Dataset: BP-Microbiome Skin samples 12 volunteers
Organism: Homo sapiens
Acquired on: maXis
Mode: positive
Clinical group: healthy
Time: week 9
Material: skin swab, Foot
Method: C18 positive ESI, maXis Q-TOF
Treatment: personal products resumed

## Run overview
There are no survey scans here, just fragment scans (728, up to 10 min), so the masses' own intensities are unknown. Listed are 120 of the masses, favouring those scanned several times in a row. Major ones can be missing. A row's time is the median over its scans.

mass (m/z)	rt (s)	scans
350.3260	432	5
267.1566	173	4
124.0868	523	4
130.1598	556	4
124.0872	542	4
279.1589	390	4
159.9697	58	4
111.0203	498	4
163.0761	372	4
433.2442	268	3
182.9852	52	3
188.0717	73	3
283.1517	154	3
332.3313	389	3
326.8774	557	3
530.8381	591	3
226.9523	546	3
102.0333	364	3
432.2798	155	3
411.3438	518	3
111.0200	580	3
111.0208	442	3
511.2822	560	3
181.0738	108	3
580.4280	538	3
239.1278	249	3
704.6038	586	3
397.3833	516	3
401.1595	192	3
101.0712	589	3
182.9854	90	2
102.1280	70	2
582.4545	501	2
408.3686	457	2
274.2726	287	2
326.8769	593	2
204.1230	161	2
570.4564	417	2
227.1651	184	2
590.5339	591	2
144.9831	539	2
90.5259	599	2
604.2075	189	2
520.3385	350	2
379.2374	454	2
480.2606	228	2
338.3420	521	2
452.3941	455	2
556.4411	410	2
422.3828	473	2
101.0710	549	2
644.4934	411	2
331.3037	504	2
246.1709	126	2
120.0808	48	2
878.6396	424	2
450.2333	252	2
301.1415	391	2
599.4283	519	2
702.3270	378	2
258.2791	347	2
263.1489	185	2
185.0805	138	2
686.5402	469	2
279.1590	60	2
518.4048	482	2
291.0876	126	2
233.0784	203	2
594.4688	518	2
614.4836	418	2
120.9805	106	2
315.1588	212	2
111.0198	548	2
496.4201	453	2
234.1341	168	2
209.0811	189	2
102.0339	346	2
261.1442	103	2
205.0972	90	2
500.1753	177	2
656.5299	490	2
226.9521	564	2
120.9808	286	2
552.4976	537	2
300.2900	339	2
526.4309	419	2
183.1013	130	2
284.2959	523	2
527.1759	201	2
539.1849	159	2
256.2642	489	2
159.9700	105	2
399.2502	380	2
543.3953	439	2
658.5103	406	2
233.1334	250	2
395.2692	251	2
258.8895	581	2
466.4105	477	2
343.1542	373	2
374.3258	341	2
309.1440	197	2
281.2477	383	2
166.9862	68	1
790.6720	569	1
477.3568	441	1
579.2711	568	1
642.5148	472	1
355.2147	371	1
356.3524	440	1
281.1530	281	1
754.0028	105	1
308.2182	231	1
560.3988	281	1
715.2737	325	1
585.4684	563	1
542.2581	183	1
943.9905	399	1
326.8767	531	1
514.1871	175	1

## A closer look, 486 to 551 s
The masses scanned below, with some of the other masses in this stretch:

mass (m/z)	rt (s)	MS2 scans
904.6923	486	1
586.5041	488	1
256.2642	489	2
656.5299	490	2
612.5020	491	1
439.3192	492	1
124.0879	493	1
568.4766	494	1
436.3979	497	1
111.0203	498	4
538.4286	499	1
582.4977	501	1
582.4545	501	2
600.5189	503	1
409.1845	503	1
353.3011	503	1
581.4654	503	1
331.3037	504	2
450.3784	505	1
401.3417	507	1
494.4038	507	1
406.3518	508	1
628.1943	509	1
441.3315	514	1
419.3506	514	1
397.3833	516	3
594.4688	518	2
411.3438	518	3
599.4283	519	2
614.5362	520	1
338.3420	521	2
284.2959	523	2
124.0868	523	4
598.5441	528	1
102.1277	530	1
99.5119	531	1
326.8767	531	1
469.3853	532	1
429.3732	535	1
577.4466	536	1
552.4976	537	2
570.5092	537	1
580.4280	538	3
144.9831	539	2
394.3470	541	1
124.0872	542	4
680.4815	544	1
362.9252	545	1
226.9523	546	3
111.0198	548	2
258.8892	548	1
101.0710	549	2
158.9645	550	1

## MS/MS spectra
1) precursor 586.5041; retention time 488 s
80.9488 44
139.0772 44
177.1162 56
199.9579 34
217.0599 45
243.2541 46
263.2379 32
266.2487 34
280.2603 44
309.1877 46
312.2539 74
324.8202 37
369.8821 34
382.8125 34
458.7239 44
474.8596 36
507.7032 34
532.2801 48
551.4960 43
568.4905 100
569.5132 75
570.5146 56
Tentative composition C34H68NO6+. Some main peaks are unassigned, so the spectrum may be mixed.

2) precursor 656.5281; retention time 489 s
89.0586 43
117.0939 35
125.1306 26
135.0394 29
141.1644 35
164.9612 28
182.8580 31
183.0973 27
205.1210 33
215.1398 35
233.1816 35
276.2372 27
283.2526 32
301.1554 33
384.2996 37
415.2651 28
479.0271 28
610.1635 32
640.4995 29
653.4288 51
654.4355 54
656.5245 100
The ion is C34H74NO10+. This scan alone may not settle the call. Some main peaks are unassigned, so the spectrum may be mixed.

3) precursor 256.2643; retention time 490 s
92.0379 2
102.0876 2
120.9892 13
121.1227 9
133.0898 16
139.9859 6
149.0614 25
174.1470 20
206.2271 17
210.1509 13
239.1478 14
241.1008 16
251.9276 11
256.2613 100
Tentative composition C16H34NO+. This scan alone may not settle the call.

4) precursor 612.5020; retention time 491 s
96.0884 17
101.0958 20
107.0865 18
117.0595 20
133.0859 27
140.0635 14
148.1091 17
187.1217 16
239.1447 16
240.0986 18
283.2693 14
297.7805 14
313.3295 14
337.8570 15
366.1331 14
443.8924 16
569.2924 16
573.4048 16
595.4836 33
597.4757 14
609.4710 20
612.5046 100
Tentative composition C32H70NO9+. This scan alone may not settle the call.

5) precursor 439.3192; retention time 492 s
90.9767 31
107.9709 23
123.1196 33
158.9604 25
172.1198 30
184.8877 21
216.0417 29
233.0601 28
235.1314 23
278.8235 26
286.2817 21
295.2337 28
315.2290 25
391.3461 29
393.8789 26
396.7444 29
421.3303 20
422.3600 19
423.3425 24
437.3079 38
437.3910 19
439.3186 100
The ion is C27H44NaO3+. This ion alone may not settle the call. Some main peaks are unassigned, so the spectrum may be mixed.

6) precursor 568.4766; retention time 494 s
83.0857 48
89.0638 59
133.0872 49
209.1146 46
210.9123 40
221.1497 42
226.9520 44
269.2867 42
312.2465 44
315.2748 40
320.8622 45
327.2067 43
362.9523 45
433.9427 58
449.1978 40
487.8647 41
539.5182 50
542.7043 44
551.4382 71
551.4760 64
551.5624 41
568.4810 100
The ion is C30H66NO8+. This scan alone may not settle the call. Some main peaks are unassigned, so the spectrum may be mixed.

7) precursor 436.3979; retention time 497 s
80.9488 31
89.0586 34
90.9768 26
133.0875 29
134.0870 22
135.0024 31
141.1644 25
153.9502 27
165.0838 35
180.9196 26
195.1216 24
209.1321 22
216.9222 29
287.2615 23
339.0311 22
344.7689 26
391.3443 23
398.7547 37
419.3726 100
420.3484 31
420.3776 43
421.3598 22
Tentative composition C24H54NO5+. This scan alone may not settle the call. Some main peaks are unassigned, so the spectrum may be mixed.

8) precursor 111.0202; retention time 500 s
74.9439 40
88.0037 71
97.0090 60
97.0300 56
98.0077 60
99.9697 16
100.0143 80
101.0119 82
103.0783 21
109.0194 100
Tentative composition C2H8O3P+. This scan alone may not settle the call. Some main peaks are unassigned, so the spectrum may be mixed.

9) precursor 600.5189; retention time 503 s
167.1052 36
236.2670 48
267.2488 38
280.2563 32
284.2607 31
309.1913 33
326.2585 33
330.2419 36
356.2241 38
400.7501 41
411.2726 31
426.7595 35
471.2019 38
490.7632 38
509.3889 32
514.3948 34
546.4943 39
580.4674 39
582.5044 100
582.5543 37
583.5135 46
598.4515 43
Tentative composition C35H70NO6+. Some main peaks are unassigned, so the spectrum may be mixed.

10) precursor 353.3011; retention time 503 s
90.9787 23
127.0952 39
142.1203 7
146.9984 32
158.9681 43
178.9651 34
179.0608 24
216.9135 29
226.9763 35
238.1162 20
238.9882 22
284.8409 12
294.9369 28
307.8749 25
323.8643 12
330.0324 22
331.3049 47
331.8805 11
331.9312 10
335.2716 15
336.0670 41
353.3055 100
Tentative composition C20H42NaO3+. This ion alone may not settle the call. Some main peaks are unassigned, so the spectrum may be mixed.

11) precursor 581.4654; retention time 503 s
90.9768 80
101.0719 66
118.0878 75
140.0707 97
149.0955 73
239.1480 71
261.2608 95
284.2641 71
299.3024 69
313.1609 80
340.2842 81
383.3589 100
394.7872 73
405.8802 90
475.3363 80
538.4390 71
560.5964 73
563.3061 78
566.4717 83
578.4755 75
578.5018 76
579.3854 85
Low-mass fragments fit 101.0719 C4H9N2O+. Formula: undetermined. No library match.

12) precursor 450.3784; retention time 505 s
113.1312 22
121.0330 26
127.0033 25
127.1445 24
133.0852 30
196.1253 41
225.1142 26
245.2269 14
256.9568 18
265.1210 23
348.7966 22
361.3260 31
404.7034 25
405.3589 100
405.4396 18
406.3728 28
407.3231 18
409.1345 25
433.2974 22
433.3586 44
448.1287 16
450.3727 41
Neutral losses: CH3NO to 405.3589. Low-mass fragments fit 127.0033 C5H3O4+, 113.1312 C8H17+. Formula: undetermined. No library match.

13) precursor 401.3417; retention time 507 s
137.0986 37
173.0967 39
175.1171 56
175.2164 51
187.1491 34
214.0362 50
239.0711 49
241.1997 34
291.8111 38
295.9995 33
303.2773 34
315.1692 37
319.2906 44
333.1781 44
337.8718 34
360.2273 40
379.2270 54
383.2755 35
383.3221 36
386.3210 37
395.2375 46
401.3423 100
The ion is C27H45O2+. This scan alone may not settle the call. Some main peaks are unassigned, so the spectrum may be mixed.

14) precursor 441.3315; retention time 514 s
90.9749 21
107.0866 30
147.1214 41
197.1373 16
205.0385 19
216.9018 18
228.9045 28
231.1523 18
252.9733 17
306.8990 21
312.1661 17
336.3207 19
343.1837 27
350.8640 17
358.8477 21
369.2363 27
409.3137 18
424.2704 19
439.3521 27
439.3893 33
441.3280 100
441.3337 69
Tentative composition C27H46NaO3+. This ion alone may not settle the call. Some main peaks are unassigned, so the spectrum may be mixed.

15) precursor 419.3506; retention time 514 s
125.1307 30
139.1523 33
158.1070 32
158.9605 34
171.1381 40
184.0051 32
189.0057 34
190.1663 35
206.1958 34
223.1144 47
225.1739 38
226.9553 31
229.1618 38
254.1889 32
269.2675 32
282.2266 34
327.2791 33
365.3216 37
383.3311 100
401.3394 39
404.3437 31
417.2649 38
Tentative composition C27H47O3+. Some main peaks are unassigned, so the spectrum may be mixed.

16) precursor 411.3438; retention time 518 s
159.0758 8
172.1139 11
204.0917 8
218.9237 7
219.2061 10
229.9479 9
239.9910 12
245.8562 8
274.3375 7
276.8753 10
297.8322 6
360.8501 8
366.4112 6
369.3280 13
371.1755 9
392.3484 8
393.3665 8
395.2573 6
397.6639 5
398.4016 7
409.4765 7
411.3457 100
The ion is C23H48NaO4+. This ion alone may not settle the call.

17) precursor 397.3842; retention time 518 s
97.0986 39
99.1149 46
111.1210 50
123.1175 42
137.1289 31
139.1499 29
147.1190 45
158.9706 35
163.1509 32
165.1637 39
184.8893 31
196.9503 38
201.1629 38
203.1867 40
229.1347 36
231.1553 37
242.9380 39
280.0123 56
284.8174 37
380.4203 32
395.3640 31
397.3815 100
Low-mass fragments fit 165.1637 C12H21+, 123.1175 C9H15+. Formula: undetermined. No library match.

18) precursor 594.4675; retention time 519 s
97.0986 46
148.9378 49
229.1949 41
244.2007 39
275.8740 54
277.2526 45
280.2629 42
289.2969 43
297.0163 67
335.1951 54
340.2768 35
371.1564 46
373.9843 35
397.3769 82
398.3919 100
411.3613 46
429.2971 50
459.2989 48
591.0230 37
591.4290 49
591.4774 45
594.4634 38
Tentative composition C35H64NO6+. This scan alone may not settle the call. Some main peaks are unassigned, so the spectrum may be mixed.

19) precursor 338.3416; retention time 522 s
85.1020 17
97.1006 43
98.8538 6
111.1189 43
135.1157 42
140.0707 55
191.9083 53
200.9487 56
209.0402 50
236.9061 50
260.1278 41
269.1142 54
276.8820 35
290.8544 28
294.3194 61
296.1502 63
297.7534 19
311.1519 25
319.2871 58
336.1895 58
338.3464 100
Low-mass fragments fit 97.1006 C7H13+, 85.1020 C6H13+. Formula: undetermined. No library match.

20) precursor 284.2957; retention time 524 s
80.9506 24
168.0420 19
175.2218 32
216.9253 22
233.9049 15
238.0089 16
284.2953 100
Tentative composition C18H38NO+.

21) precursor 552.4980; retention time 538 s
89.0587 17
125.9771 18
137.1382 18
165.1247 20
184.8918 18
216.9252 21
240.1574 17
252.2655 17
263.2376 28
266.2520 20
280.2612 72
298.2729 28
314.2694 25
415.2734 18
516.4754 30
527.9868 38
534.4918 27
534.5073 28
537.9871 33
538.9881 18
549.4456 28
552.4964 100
Tentative composition C34H66NO4+. Some main peaks are unassigned, so the spectrum may be mixed.

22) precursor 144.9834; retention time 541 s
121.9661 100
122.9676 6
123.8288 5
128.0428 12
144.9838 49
Tentative composition C5H2N2NaS+. Some main peaks are unassigned, so the spectrum may be mixed.

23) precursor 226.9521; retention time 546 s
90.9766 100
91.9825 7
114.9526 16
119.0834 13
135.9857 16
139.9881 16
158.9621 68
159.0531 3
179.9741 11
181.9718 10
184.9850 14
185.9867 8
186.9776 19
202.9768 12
Reads as salt cluster ion. Estimated probability 0.80.

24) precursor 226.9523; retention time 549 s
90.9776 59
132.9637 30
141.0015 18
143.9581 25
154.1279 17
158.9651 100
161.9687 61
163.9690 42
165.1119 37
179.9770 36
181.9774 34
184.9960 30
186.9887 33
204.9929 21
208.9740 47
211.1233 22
Reads as salt cluster ion. This scan alone may not settle the call. Estimated probability 0.78.

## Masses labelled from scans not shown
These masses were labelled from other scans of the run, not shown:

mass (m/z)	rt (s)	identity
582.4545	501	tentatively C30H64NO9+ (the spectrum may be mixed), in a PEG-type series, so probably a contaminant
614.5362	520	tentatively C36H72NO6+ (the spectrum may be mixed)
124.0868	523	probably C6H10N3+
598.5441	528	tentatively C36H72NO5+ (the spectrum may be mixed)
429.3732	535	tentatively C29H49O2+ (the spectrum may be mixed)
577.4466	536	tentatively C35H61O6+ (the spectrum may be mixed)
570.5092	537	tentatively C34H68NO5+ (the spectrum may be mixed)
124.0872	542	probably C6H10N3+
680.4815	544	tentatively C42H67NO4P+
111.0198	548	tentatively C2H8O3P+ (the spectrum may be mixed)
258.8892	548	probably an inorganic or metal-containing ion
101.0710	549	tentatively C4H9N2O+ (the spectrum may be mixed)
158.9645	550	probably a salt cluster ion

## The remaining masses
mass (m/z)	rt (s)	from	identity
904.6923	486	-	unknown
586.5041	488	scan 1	tentatively C34H68NO6+ (the spectrum may be mixed)
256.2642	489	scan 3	tentatively C16H34NO+
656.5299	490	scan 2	probably C34H74NO10+ (the spectrum may be mixed)
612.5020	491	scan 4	tentatively C32H70NO9+
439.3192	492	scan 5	probably C27H44NaO3+ (the spectrum may be mixed)
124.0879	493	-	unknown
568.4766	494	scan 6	probably C30H66NO8+ (the spectrum may be mixed)
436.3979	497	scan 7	tentatively C24H54NO5+ (the spectrum may be mixed)
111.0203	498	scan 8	tentatively C2H8O3P+ (the spectrum may be mixed)
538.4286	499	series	probably a PEG-type polymer or detergent, one of a series 44.026 Da apart in neutral mass
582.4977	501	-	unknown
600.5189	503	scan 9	tentatively C35H70NO6+ (the spectrum may be mixed)
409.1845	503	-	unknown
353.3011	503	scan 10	tentatively C20H42NaO3+ (the spectrum may be mixed)
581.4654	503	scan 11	unknown
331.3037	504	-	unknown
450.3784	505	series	probably a PEG-type polymer or detergent, one of a series 44.026 Da apart in neutral mass
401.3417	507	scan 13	probably C27H45O2+ (the spectrum may be mixed)
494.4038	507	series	probably a PEG-type polymer or detergent, one of a series 44.026 Da apart in neutral mass
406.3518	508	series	probably a PEG-type polymer or detergent, one of a series 44.026 Da apart in neutral mass
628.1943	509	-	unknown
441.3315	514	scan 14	tentatively C27H46NaO3+ (the spectrum may be mixed)
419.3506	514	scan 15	tentatively C27H47O3+ (the spectrum may be mixed)
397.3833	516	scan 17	unknown
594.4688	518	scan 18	tentatively C35H64NO6+ (the spectrum may be mixed)
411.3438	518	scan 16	probably C23H48NaO4+
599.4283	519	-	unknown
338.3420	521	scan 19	unknown
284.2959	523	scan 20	tentatively C18H38NO+
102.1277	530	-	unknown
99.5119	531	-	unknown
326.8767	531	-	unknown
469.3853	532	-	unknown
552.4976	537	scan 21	tentatively C34H66NO4+ (the spectrum may be mixed)
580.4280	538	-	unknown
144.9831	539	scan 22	tentatively C5H2N2NaS+ (the spectrum may be mixed)
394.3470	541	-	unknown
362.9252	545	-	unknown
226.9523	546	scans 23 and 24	probably a salt cluster ion